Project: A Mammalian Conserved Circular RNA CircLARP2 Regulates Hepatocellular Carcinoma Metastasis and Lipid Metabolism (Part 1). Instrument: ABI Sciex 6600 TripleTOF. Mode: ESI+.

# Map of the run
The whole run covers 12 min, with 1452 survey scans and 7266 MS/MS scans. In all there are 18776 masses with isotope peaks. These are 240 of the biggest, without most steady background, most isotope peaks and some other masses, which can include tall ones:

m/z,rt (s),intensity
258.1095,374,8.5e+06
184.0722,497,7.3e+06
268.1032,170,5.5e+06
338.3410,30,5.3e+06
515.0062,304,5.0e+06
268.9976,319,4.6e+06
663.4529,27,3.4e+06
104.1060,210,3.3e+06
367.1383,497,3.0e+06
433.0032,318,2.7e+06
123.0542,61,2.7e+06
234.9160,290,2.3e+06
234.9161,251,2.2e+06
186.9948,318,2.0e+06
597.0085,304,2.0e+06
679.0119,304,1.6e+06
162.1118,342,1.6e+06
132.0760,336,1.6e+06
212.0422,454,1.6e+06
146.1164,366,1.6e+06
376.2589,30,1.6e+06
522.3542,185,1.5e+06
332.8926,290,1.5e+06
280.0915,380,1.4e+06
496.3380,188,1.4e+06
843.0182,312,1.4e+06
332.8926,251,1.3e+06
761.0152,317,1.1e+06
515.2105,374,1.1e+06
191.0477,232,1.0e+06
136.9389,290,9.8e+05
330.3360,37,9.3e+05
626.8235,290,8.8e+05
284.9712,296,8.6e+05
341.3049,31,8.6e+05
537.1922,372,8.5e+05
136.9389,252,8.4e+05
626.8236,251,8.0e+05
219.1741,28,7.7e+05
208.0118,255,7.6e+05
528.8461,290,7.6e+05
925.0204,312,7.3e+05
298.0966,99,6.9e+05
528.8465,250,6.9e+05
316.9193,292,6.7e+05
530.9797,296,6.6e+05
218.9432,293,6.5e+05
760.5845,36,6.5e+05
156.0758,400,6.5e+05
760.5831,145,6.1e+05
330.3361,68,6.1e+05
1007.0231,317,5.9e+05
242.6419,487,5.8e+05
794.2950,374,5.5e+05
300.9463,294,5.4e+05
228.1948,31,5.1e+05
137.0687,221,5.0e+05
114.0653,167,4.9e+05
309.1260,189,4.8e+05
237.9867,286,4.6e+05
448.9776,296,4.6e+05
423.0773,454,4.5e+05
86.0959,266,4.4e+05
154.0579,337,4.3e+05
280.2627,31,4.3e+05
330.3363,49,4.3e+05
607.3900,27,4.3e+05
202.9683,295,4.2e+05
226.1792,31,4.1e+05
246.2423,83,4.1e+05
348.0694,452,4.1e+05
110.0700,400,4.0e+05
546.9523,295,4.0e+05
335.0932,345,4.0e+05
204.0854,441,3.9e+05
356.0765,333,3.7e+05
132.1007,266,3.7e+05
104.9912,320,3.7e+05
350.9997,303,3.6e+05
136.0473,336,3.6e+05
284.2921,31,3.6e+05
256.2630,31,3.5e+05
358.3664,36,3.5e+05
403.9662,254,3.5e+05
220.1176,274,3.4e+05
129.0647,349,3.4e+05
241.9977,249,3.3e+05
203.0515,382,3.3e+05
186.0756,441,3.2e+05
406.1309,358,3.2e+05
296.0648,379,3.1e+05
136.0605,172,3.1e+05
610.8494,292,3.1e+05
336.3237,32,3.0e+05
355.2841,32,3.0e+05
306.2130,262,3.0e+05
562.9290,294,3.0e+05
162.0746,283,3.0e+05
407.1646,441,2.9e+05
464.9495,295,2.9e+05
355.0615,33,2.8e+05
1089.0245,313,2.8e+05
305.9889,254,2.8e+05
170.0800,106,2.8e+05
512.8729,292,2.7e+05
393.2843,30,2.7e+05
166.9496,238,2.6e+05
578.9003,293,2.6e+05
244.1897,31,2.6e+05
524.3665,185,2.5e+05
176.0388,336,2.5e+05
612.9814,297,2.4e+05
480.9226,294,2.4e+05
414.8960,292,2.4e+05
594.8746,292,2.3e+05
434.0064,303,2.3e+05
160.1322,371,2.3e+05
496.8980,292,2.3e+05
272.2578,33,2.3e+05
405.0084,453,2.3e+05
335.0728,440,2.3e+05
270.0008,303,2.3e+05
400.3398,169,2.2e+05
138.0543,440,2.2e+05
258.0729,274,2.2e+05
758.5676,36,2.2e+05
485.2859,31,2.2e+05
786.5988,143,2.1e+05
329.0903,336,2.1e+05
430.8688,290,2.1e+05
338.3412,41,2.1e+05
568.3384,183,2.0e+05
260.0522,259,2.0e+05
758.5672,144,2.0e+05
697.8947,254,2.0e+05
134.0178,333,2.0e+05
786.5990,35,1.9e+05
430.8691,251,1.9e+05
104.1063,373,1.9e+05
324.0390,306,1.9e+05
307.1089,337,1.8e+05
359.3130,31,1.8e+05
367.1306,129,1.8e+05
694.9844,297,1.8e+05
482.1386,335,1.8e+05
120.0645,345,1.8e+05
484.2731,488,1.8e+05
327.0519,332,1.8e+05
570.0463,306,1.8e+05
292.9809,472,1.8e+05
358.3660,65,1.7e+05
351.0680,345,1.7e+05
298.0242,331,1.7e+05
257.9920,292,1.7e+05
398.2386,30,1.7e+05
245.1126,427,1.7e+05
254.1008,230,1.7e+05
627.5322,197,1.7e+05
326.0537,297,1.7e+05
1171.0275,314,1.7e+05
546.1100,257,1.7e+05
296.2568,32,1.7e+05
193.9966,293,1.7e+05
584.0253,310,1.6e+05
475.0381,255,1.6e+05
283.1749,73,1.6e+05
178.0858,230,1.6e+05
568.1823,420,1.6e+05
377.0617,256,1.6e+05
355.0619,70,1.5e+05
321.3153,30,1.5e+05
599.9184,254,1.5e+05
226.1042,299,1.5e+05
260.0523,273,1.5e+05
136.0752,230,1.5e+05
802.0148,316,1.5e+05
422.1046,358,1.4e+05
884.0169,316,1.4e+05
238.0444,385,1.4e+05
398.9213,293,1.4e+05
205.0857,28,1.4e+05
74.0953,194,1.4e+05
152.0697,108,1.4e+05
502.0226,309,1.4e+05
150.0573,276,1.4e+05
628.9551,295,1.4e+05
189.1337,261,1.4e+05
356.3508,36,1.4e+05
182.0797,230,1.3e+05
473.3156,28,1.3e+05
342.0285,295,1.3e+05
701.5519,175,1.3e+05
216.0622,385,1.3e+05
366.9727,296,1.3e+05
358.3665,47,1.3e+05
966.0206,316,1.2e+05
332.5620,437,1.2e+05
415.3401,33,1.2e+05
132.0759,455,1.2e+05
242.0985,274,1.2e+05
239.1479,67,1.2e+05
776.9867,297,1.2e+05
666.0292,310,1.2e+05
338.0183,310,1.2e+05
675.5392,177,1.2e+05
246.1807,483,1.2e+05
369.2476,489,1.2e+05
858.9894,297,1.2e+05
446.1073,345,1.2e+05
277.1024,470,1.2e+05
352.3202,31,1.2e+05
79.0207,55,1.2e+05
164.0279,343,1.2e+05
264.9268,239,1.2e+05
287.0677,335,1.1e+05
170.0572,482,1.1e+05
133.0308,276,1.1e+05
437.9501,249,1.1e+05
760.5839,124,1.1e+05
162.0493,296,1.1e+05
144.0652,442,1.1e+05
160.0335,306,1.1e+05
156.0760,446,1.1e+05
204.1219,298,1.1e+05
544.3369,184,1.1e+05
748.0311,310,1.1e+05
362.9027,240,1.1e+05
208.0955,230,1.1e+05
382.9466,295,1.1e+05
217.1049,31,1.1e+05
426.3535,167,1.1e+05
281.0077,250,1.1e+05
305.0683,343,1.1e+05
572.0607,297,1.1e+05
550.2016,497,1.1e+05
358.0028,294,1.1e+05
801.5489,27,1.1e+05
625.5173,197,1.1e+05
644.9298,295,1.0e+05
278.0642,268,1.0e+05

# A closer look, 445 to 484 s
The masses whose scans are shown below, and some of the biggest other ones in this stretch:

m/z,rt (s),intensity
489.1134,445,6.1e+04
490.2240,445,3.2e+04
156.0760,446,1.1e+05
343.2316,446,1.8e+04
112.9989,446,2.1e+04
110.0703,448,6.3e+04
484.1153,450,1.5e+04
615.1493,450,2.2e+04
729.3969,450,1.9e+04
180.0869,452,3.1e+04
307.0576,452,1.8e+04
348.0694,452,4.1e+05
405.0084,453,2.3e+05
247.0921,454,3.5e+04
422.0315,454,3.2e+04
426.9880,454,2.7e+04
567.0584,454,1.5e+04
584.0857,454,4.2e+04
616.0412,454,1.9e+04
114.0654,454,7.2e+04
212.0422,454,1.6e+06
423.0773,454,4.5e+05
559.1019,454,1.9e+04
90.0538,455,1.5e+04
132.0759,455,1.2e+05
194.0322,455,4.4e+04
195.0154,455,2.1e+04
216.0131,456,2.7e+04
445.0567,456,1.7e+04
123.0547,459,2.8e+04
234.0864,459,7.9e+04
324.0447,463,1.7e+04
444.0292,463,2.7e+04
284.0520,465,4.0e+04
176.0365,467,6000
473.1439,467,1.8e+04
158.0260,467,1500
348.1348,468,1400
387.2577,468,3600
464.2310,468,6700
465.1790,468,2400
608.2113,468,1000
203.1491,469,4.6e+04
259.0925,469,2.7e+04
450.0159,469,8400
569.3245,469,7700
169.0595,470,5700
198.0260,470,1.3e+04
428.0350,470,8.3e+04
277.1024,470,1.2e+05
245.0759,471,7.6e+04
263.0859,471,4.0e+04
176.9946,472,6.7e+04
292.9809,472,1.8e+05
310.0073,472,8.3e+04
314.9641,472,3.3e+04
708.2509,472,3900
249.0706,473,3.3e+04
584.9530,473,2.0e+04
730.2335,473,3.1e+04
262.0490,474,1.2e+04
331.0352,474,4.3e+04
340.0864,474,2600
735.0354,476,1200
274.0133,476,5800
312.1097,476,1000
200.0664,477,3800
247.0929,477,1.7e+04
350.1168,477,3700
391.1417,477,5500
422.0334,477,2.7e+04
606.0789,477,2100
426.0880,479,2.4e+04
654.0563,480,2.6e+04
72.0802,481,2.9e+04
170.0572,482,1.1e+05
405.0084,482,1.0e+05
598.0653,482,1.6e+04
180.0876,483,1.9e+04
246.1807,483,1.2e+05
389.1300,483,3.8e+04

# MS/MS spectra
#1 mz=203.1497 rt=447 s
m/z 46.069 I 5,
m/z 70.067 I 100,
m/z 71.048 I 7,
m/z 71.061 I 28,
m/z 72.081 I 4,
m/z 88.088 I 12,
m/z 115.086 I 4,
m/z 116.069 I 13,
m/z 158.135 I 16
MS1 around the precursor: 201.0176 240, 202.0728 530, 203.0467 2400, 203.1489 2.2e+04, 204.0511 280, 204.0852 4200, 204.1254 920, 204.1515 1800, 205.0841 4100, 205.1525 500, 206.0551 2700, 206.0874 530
The ion is C8H19N4O2+. This scan alone may not settle the call. Much of the strong signal is not assigned to this ion.

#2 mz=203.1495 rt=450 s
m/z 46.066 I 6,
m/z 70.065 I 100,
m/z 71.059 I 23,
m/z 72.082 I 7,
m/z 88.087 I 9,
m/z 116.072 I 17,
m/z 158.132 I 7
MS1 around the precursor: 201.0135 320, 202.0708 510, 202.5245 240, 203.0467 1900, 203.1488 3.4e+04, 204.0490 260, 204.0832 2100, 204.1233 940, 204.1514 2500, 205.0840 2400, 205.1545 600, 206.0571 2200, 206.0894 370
[M+H]+ of C8H18N4O2, probably Symmetric dimethylarginine, CN=C(NC)NCCCC(N)C(=O)O. Class: Carboxylic acids and derivatives. This scan alone may not settle the call.
Peak formulas, by exact mass: 46.066 C2H8N+ loss of C6H11N3O2; 70.065 C4H8N+ loss of C4H11N3O2; 88.087 C3H10N3+ loss of C5H9NO2
Structure candidates for C8H18N4O2 [M+H]+, most likely first: 0.86 Symmetric dimethylarginine, CN=C(NC)NCCCC(N)C(=O)O; 0.14 none of these

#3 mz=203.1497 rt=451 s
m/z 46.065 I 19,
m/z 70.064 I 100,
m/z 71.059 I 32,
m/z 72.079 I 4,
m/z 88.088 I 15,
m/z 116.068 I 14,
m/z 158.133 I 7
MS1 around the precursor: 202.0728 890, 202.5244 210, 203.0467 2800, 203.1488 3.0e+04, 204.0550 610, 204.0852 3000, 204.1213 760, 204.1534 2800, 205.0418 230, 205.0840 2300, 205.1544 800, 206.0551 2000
Likely formula C8H18N4O2 ([M+H]+, ion C8H19N4O2+). Class: Carboxylic acids and derivatives.
Peak formulas, by exact mass: 46.065 C2H8N+ loss of C6H11N3O2; 70.064 C4H8N+ loss of C4H11N3O2

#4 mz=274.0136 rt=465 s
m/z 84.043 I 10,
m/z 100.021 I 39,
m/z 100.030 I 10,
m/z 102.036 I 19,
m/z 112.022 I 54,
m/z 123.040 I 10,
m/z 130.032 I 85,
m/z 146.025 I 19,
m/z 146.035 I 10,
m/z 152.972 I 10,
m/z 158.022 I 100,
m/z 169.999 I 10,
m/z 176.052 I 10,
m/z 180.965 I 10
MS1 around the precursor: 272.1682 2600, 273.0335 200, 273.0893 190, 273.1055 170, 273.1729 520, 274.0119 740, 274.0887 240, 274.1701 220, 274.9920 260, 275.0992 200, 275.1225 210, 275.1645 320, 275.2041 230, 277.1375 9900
Formula candidates: C6H13NO7PS+, score 0.17. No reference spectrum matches. The spectrum may be mixed.

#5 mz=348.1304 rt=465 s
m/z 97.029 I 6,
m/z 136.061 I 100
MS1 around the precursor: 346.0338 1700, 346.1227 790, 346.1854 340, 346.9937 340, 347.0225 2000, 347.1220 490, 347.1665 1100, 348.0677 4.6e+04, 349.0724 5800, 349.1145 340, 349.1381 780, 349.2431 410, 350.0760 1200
No formula scored well. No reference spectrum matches. The spectrum may be mixed.

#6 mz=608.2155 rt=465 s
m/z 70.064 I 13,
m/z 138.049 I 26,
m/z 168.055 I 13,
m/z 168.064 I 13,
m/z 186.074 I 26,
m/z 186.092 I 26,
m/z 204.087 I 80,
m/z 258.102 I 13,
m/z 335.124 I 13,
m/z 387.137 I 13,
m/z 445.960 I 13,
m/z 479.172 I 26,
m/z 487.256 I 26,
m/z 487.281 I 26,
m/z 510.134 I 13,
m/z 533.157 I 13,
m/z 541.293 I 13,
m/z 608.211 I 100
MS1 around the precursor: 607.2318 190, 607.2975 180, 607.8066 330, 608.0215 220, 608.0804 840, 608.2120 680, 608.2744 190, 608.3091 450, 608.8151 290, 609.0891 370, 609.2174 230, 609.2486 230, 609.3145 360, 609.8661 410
Precursor loses C5H7NO3 to 479.172. By mass alone: 70.064 C4H8N+. Often a marker: 70.064 (proline immonium); isomers are possible. No formula scored well. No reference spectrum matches. The spectrum may be mixed.

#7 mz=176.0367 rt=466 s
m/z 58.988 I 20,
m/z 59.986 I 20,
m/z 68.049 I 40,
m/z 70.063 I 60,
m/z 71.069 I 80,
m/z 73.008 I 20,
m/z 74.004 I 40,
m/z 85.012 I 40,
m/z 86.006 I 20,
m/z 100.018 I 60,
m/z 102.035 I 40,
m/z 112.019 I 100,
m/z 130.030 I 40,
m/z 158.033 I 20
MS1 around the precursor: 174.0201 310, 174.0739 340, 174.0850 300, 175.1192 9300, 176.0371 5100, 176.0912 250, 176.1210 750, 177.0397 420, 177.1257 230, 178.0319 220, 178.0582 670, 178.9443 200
Precursor loses CH2O2 to 130.030. By mass alone: 102.035 C7H4N+, 68.049 C4H6N+. No formula scored well. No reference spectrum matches.

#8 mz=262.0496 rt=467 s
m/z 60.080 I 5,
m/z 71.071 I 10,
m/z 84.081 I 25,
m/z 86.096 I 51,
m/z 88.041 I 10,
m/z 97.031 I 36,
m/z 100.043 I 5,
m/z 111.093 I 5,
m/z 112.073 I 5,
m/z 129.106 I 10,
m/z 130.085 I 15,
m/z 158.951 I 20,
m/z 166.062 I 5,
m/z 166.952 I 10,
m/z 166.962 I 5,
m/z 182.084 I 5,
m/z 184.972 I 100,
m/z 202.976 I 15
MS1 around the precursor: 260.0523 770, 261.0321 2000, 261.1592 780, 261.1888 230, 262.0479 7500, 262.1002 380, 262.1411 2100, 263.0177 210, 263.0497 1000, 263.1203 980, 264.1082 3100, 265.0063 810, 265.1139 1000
Precursor loses C3H9N to 202.976. By mass alone: 111.093 C6H11N2+, 86.096 C5H12N+, 84.081 C5H10N+, 60.080 C3H10N+. Often a marker: 86.096 (leucine or isoleucine immonium), 84.081 (lysine or pipecolate immonium); isomers are possible. No formula scored well. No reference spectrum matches.

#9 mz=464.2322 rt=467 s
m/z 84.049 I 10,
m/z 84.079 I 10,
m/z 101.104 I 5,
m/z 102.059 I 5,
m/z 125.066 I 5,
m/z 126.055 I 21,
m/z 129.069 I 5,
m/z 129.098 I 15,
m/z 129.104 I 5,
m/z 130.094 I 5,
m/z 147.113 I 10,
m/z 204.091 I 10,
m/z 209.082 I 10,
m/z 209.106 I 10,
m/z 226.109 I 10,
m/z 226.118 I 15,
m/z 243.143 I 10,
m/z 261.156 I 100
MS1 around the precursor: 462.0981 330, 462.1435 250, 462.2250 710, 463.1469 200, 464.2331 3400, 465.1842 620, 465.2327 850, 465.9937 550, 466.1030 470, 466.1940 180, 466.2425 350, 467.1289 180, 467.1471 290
Precursor loses C8H13NO5 to 261.156. By mass alone: 84.079 C5H10N+. No formula scored well. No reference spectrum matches.

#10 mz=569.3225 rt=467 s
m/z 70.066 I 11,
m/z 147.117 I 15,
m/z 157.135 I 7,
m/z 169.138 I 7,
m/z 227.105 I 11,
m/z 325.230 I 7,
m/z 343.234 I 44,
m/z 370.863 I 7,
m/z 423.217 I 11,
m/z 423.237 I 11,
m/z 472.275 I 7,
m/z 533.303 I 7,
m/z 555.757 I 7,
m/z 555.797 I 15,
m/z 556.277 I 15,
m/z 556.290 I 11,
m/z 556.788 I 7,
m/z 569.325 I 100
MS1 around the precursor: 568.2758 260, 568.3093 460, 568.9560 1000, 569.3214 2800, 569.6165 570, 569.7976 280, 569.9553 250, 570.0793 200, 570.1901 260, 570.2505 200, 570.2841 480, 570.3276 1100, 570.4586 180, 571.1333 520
By mass alone: 157.135 C8H17N2O+, 147.117 C11H15+, 70.066 C4H8N+. Often a marker: 70.066 (proline immonium); isomers are possible. No formula scored well. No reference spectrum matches. The spectrum may be mixed.

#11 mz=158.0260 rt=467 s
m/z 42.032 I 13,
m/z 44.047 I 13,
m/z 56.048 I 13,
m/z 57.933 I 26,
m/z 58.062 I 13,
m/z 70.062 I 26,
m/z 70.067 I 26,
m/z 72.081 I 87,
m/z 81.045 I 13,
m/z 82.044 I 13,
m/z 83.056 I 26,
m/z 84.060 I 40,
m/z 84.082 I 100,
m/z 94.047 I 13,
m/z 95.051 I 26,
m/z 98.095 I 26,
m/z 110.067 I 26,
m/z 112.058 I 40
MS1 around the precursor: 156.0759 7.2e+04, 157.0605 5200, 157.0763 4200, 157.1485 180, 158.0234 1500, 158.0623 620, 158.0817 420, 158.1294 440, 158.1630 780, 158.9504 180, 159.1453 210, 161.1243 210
By mass alone: 56.048 C3H6N+. No formula scored well. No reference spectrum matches. The spectrum may be mixed.

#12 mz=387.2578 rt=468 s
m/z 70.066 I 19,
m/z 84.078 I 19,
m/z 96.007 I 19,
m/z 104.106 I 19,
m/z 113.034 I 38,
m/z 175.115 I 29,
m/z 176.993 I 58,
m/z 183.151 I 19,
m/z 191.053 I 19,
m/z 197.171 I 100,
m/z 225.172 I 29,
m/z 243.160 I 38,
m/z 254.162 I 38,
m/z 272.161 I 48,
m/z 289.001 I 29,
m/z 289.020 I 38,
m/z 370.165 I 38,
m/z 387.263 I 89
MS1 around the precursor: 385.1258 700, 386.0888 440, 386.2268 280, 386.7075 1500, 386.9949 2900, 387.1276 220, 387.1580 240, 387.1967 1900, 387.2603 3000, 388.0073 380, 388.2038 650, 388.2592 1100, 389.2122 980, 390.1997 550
By mass alone: 104.106 C5H14NO+, 70.066 C4H8N+. Often a marker: 104.106 (choline), 70.066 (proline immonium); isomers are possible. No formula scored well. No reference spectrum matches. The spectrum may be mixed.

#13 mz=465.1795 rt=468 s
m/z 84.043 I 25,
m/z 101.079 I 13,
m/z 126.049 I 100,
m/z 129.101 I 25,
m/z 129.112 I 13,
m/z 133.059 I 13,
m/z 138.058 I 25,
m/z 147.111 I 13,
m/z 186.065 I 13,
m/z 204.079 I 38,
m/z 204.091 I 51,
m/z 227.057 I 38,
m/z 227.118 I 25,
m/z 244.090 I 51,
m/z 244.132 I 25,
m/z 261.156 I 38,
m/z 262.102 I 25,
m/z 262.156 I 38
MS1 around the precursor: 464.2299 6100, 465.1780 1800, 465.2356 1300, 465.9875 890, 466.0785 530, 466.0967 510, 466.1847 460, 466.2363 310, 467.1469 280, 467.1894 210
Best ion formula, uncertain: C17H29N4O11+. This scan alone may not settle the call. The spectrum may be mixed.
Peak formulas, by exact mass: 84.043 C4H6NO+; 129.101 C6H13N2O+; 129.112 C5H13N4+; 147.111 C6H15N2O2+; 186.065 C10H8N3O+; 204.079 C15H10N+; 227.118 C14H15N2O+; 244.132 C15H18NO2+; 261.156 C10H21N4O4+; 262.102 C9H16N3O6+

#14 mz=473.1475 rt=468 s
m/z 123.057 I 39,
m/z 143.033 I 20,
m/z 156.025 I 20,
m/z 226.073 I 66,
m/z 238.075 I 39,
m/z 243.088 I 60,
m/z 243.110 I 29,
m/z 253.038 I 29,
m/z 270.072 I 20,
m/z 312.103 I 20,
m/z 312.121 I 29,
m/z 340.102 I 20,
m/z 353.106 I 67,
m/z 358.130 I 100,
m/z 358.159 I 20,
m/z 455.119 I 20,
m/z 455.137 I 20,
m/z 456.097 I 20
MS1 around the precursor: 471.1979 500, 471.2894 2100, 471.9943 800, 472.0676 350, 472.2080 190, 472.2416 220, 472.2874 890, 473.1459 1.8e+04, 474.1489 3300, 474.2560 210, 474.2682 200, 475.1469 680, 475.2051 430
Precursor loses H2O to 455.137, C8H13NO5 to 270.072. Formula candidates: C28H22N2NaO4+, score 0.48. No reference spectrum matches.

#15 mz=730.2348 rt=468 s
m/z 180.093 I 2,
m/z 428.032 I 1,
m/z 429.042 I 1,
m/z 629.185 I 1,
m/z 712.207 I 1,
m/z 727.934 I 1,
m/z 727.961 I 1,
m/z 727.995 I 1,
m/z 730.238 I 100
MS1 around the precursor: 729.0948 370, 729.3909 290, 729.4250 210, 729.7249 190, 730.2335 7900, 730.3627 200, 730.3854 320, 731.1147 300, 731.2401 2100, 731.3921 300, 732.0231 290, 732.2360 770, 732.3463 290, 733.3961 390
Best ion formula, uncertain: C26H45NNaO21+. This scan alone may not settle the call.
Peak formulas, by exact mass: 428.032 C12H14NO16+; 629.185 C22H38NaO19+ loss of C4H7NO2; 730.238 C26H45NNaO21+ (precursor)
Structure candidates for C26H45NO21 [M+Na]+, most likely first: 0.05 CC(=O)NC1C(OC2C(CO)OC(OC3C(CO)OC(OC4C(CO)OC(O)C(O)C4O)C(O)C3O)C(O)C2O)OC(CO)C(O)C1O; 0.04 CC(=O)NC1C(OC2C(OCC3OC(O)C(O)C(OC4OC(CO)C(O)C(O)C4O)C3O)OC(CO)C(O)C2O)OC(CO)C(O)C1O; 0.03 Man3GlcNAc, CC(=O)NC1C(O)OC(CO)C(OC2OC(COC3OC(CO)C(O)C(O)C3O)C(O)C(OC3OC(CO)C(O)C(O)C3O)C2O)C1O; 0.03 beta-GalpNAc-(1->3)-Galp-(1->4)-Galp-(1->4)-Glcp, CC(=O)NC1C(OC2C(O)C(CO)OC(OC3C(CO)OC(OC4C(CO)OC(O)C(O)C4O)C(O)C3O)C2O)OC(CO)C(O)C1O; 0.85 none of these

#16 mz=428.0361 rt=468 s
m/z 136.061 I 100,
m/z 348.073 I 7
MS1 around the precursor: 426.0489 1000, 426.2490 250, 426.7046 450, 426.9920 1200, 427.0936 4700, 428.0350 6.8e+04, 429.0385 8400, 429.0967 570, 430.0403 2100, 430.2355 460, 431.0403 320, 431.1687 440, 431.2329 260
Likely Adenosine 5'-diphosphate, Nc1ncnc2c1ncn2C1OC(COP(=O)(O)OP(=O)(O)O)C(O)C1O or a close isomer (C10H15N5O10P2, [M+H]+). Class: Purine nucleotides.
Peak formulas, by exact mass: 348.073 C10H15N5O7P+ loss of HPO3
Structure candidates for C10H15N5O10P2 [M+H]+, most likely first: 0.45 Adenosine 5'-diphosphate, Nc1ncnc2c1ncn2C1OC(COP(=O)(O)OP(=O)(O)O)C(O)C1O; 0.05 Adenosine 3',5'-diphosphate, Nc1ncnc2c1ncn2C1OC(COP(=O)(O)O)C(OP(=O)(O)O)C1O; 0.50 none of these

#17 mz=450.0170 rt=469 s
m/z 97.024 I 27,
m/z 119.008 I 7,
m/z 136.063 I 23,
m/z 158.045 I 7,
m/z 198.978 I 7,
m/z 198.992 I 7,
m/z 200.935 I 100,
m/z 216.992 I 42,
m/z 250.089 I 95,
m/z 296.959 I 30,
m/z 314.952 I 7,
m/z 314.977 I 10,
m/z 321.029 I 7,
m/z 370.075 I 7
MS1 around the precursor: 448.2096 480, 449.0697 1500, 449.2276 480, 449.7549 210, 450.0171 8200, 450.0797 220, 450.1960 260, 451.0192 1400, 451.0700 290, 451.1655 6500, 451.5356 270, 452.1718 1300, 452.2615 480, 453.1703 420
Elutes with scan 16, and together they fit one molecule, C10H15N5O10P2, as [M+H]+ there and [M+Na]+ here. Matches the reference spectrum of Adenosine 5'-diphosphate. Formula C10H15N5O10P2, ion [M+Na]+, structure Nc1ncnc2c1ncn2C1OC(COP(=O)(O)OP(=O)(O)O)C(O)C1O. A positional isomer or stereoisomer could give the same spectrum. Class: Nucleosides, nucleotides, and analogues / Purine nucleotides.
Peak formulas, by exact mass: 119.008 C2H3N2O4+; 250.089 C8H13N5NaO3+ loss of C2H2O7P2

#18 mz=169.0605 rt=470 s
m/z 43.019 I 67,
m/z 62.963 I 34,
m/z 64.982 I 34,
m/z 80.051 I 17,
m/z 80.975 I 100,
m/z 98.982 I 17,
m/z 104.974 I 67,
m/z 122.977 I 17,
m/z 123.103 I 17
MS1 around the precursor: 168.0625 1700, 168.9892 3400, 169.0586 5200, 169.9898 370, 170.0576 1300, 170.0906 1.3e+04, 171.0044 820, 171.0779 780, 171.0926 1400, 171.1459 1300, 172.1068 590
By mass alone: 80.051 C5H6N+, 43.019 C2H3O+. No formula scored well. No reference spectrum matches.

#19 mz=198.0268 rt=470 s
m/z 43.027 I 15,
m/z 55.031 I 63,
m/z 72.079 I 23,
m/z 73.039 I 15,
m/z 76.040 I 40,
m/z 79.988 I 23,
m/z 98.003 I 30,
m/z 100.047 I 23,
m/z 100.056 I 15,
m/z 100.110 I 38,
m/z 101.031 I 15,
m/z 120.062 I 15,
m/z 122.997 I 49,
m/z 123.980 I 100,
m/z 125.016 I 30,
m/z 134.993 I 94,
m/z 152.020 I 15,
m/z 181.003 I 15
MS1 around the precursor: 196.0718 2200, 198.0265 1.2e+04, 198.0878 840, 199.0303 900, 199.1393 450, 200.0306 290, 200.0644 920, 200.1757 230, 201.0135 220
By mass alone: 76.040 C2H6NO2+, 73.039 C2H5N2O+. No formula scored well. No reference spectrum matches.

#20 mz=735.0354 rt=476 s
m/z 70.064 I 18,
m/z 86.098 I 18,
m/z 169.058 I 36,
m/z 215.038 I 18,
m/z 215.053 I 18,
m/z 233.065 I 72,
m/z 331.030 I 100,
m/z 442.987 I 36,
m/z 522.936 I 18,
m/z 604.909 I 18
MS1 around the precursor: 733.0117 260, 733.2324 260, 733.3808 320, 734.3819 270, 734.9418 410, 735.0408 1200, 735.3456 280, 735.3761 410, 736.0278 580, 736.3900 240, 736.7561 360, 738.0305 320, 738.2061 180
By mass alone: 86.098 C5H12N+, 70.064 C4H8N+. Often a marker: 86.098 (leucine or isoleucine immonium), 70.064 (proline immonium); isomers are possible. No formula scored well. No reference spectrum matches. The spectrum may be mixed.

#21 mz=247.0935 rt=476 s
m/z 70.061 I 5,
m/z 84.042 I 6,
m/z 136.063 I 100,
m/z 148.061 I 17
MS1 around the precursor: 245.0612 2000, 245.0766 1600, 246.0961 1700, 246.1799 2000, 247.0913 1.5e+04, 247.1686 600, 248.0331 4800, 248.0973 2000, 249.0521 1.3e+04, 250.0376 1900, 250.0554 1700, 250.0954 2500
Best ion formula, uncertain: C10H11N6O2+.
Peak formulas, by exact mass: 148.061 C6H6N5+ loss of C4H5NO2

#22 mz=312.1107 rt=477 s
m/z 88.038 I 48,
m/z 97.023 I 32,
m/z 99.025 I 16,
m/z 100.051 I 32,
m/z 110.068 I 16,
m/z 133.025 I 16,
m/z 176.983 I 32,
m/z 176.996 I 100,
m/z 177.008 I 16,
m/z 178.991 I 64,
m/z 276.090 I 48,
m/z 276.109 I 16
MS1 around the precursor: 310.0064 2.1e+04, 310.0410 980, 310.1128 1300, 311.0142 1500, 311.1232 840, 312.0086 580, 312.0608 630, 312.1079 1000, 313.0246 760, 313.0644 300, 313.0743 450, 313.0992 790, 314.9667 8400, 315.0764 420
Precursor loses 2 H2O to 276.090. By mass alone: 88.038 C3H6NO2+. No formula scored well. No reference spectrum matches. The spectrum may be mixed.

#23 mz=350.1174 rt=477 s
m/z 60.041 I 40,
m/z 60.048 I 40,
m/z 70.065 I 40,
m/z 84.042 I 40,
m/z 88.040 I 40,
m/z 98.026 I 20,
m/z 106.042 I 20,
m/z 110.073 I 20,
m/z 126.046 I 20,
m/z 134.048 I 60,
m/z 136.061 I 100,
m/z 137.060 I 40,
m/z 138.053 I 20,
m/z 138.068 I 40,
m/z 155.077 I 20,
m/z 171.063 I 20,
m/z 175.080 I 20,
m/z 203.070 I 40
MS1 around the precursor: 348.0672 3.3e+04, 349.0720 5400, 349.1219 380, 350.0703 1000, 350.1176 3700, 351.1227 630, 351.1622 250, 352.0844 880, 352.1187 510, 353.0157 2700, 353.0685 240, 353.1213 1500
By mass alone: 88.040 C3H6NO2+, 70.065 C4H8N+. Often a marker: 70.065 (proline immonium); isomers are possible. No formula scored well. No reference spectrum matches.

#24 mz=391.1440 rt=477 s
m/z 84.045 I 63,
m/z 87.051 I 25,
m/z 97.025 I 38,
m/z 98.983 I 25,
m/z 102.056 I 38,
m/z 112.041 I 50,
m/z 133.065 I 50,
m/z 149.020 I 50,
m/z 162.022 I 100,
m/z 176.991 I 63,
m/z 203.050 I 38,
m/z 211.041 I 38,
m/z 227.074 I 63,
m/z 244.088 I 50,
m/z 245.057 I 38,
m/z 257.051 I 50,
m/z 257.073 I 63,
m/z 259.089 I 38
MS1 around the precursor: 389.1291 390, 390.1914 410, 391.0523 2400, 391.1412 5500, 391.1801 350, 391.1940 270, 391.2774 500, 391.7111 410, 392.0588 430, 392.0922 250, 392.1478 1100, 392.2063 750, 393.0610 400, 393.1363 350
By mass alone: 102.056 C4H8NO2+, 84.045 C4H6NO+. Often a marker: 84.045 (glutamate or glutamine fragment); isomers are possible. No formula scored well. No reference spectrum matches.

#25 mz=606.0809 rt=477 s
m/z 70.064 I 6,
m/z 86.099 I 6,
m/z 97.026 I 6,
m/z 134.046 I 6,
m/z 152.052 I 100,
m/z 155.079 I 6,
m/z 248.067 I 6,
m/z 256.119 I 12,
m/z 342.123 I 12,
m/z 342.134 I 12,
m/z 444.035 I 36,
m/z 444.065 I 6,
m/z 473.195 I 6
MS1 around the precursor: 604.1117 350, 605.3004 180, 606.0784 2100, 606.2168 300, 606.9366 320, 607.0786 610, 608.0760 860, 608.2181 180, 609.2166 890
Likely Guanosine diphosphate mannose, Nc1nc2c(ncn2C2OC(COP(=O)(O)OP(=O)(O)OC3OC(CO)C(O)C(O)C3O)C(O)C2O)c(=O)[nH]1 or a close isomer (C16H25N5O16P2, [M+H]+). Class: Purine nucleotides. This scan alone may not settle the call.
Peak formulas, by exact mass: 70.064 C4H8N+

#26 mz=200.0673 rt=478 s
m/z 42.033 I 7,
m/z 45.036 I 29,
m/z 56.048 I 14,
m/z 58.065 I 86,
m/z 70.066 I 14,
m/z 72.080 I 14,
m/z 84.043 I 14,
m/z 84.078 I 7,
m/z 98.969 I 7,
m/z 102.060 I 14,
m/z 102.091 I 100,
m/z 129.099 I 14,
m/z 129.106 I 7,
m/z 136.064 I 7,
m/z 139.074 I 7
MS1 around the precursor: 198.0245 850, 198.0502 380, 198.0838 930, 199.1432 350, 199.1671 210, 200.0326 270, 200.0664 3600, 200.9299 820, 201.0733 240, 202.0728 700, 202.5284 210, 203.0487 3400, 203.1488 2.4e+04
Likely formula C5H14NO5P ([M+H]+, ion C5H15NO5P+).
Peak formulas, by exact mass: 42.033 C2H4N+; 56.048 C3H6N+; 58.065 C3H8N+ loss of C2H7O5P; 70.066 C4H8N+; 72.080 C4H10N+ loss of CH5O5P; 84.043 C4H6NO+; 102.091 C5H12NO+ loss of H3PO4
Structure candidates for C5H14NO5P [M+H]+, most likely first: 0.22 2-[2-hydroxyethyl(methyl)amino]ethyl dihydrogen phosphate, CN(CCO)CCOP(=O)(O)O (in silico); 0.78 none of these

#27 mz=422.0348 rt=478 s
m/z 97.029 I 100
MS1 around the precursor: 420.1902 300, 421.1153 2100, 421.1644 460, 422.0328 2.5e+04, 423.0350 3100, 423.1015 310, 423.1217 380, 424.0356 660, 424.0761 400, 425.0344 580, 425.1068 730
[M+NH4]+ of C9H14N2O12P2, probably Uridine 5'-diphosphate, O=c1ccn(C2OC(COP(=O)(O)OP(=O)(O)O)C(O)C2O)c(=O)[nH]1. Class: Pyrimidine nucleotides.
Peak formulas, by exact mass: 97.029 C5H5O2+
Structure candidates for C9H14N2O12P2 [M+NH4]+, most likely first: 0.88 Uridine 5'-diphosphate, O=c1ccn(C2OC(COP(=O)(O)OP(=O)(O)O)C(O)C2O)c(=O)[nH]1; 0.12 none of these

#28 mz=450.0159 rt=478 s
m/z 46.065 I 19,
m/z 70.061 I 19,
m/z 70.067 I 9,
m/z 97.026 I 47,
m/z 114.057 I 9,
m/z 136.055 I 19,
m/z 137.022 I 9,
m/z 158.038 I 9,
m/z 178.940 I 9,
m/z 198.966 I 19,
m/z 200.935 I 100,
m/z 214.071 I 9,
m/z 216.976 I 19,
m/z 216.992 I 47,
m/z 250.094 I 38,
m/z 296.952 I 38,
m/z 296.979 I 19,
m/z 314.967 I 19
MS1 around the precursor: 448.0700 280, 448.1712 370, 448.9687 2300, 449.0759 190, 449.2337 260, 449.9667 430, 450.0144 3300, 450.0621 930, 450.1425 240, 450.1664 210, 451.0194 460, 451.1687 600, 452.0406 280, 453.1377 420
Appears at about the same time as scan 16, and together they fit one molecule, C10H15N5O10P2, as [M+H]+ there and [M+Na]+ here. [M+Na]+ of C10H15N5O10P2; best candidate, uncertain: Adenosine 5'-diphosphate, Nc1ncnc2c1ncn2C1OC(COP(=O)(O)OP(=O)(O)O)C(O)C1O. Class: Purine nucleotides.
Peak formulas, by exact mass: 46.065 C2H8N+; 97.026 C3H6NaO2+
Structure candidates for C10H15N5O10P2 [M+Na]+, most likely first: 0.56 Adenosine 5'-diphosphate, Nc1ncnc2c1ncn2C1OC(COP(=O)(O)OP(=O)(O)O)C(O)C1O; 0.10 Adenosine 3',5'-diphosphate, Nc1ncnc2c1ncn2C1OC(COP(=O)(O)O)C(OP(=O)(O)O)C1O; 0.05 adenosine-2'-5'-diphosphate, Nc1ncnc2c1ncn2C1OC(COP(=O)(O)O)C(O)C1OP(=O)(O)O; 0.29 none of these

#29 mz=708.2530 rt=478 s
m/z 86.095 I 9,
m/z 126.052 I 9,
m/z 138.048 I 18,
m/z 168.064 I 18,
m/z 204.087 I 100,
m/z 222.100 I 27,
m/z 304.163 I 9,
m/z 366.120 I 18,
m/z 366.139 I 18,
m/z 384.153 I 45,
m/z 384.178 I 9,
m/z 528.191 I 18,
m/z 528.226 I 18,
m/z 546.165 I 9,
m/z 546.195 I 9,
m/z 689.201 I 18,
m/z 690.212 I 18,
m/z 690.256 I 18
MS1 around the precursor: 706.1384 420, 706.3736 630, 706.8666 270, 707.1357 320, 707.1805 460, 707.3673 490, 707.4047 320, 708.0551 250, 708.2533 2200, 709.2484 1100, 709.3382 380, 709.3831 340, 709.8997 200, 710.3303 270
Likely formula C26H45NO21 ([M+H]+, ion C26H46NO21+). The spectrum may be mixed.
Peak formulas, by exact mass: 86.095 C5H12N+; 204.087 C8H14NO5+; 366.120 C17H20NO8+; 366.139 C14H24NO10+; 384.153 C14H26NO11+; 528.191 C20H34NO15+ loss of C6H12O6; 528.226 C21H38NO14+ loss of C5H8O7; 546.165 C19H32NO17+ loss of C7H14O4

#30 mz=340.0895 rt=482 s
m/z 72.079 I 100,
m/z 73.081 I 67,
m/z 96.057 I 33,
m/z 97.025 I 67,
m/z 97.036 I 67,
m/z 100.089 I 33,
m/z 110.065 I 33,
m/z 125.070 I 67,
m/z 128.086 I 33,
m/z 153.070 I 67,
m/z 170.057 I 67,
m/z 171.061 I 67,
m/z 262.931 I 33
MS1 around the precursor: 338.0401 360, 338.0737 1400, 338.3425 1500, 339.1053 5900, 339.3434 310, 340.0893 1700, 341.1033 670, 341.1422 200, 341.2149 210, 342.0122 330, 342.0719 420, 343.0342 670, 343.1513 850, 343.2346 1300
Best ion formula, uncertain: C11H18NO11+. This ion alone may not settle the call. Much of the strong signal is not assigned to this ion.

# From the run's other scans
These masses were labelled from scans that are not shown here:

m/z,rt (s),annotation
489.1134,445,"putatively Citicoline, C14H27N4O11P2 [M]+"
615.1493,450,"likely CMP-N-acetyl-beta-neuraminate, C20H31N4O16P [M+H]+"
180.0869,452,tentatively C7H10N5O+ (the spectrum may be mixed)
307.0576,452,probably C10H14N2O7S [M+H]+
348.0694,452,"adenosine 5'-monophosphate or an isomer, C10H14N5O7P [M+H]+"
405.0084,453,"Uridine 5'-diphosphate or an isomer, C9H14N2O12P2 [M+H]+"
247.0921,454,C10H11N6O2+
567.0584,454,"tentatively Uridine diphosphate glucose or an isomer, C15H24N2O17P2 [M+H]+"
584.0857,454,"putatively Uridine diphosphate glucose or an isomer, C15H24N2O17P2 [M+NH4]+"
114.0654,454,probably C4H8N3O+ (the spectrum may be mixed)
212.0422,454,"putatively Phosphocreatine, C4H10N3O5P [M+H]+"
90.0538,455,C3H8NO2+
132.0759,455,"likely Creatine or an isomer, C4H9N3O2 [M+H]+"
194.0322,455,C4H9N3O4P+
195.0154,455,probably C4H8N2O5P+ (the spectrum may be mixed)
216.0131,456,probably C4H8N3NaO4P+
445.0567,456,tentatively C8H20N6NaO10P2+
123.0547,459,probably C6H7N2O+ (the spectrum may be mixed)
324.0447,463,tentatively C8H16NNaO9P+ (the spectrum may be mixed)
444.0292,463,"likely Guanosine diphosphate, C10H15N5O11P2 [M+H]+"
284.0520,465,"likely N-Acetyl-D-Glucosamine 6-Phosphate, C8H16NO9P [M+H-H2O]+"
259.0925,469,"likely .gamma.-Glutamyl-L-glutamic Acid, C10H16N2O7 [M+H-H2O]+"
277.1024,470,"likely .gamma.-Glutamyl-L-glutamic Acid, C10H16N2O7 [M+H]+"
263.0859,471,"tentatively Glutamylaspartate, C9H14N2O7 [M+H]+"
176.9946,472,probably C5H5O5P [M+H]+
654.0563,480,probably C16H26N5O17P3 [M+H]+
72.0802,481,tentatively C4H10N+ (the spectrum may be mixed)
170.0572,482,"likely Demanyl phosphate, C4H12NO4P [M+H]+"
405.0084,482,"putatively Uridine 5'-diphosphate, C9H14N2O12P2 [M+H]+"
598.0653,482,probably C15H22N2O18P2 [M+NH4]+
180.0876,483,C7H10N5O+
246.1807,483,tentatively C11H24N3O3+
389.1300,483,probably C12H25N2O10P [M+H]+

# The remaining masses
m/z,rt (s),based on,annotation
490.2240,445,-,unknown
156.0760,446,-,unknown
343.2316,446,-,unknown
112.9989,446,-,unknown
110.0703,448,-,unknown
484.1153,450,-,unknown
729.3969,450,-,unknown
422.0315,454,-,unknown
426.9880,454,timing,probably [M+Na]+ of the molecule that gives 405.0084 (Uridine 5'-diphosphate or an isomer)
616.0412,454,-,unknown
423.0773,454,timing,probably [2M+H]+ of the molecule that gives 212.0422 (putatively Phosphocreatine)
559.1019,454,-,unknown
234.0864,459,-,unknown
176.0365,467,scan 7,unknown
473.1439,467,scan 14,unknown
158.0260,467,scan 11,unknown
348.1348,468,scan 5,unknown
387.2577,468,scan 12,unknown
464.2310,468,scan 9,unknown
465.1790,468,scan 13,tentatively C17H29N4O11+ (the spectrum may be mixed)
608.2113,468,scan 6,unknown
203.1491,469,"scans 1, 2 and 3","likely Symmetric dimethylarginine, C8H18N4O2 [M+H]+"
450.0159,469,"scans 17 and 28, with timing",probably [M+Na]+ of the molecule that gives 428.0350 (likely Adenosine 5'-diphosphate or an isomer)
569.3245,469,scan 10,unknown
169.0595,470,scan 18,unknown
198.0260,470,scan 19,unknown
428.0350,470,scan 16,"likely Adenosine 5'-diphosphate or an isomer, C10H15N5O10P2 [M+H]+"
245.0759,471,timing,probably [M+H-H2O]+ of the molecule that gives 263.0859 (tentatively Glutamylaspartate)
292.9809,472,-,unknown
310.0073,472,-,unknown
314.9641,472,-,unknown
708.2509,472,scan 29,probably C26H45NO21 [M+H]+ (the spectrum may be mixed)
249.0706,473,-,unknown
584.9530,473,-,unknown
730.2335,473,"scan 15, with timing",probably [M+Na]+ of the molecule that gives 708.2509 (C26H45NO21)
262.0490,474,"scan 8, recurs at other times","unknown (perhaps background, or a peak's tail)"
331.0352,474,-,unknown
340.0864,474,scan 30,tentatively C11H18NO11+ (the spectrum may be mixed)
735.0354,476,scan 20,unknown
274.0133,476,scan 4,unknown
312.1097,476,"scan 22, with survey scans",probably an isotope peak of 310.1091
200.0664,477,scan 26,probably C5H14NO5P [M+H]+
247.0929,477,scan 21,tentatively C10H11N6O2+
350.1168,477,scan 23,unknown
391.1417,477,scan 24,unknown
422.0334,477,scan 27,"likely Uridine 5'-diphosphate, C9H14N2O12P2 [M+NH4]+"
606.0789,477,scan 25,"likely Guanosine diphosphate mannose or an isomer, C16H25N5O16P2 [M+H]+"
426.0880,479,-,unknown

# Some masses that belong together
- At 453 s, 2 masses probably come from one molecule, Uridine 5'-diphosphate or an isomer (C9H14N2O12P2): 405.0084 [M+H]+ and 426.9880 [M+Na]+.
- At 454 s, 2 masses probably come from one molecule, putatively Phosphocreatine (C4H10N3O5P): 212.0422 [M+H]+ and 423.0773 [2M+H]+.
- At 470 s, 2 masses probably come from one molecule, likely Adenosine 5'-diphosphate or an isomer (C10H15N5O10P2): 428.0350 [M+H]+ and 450.0159 [M+Na]+.
- At 471 s, 2 masses probably come from one molecule, tentatively Glutamylaspartate (C9H14N2O7): 263.0859 [M+H]+ and 245.0759 [M+H-H2O]+.
- At 472 s, 2 masses probably come from one molecule, C26H45NO21: 708.2509 [M+H]+ and 730.2335 [M+Na]+.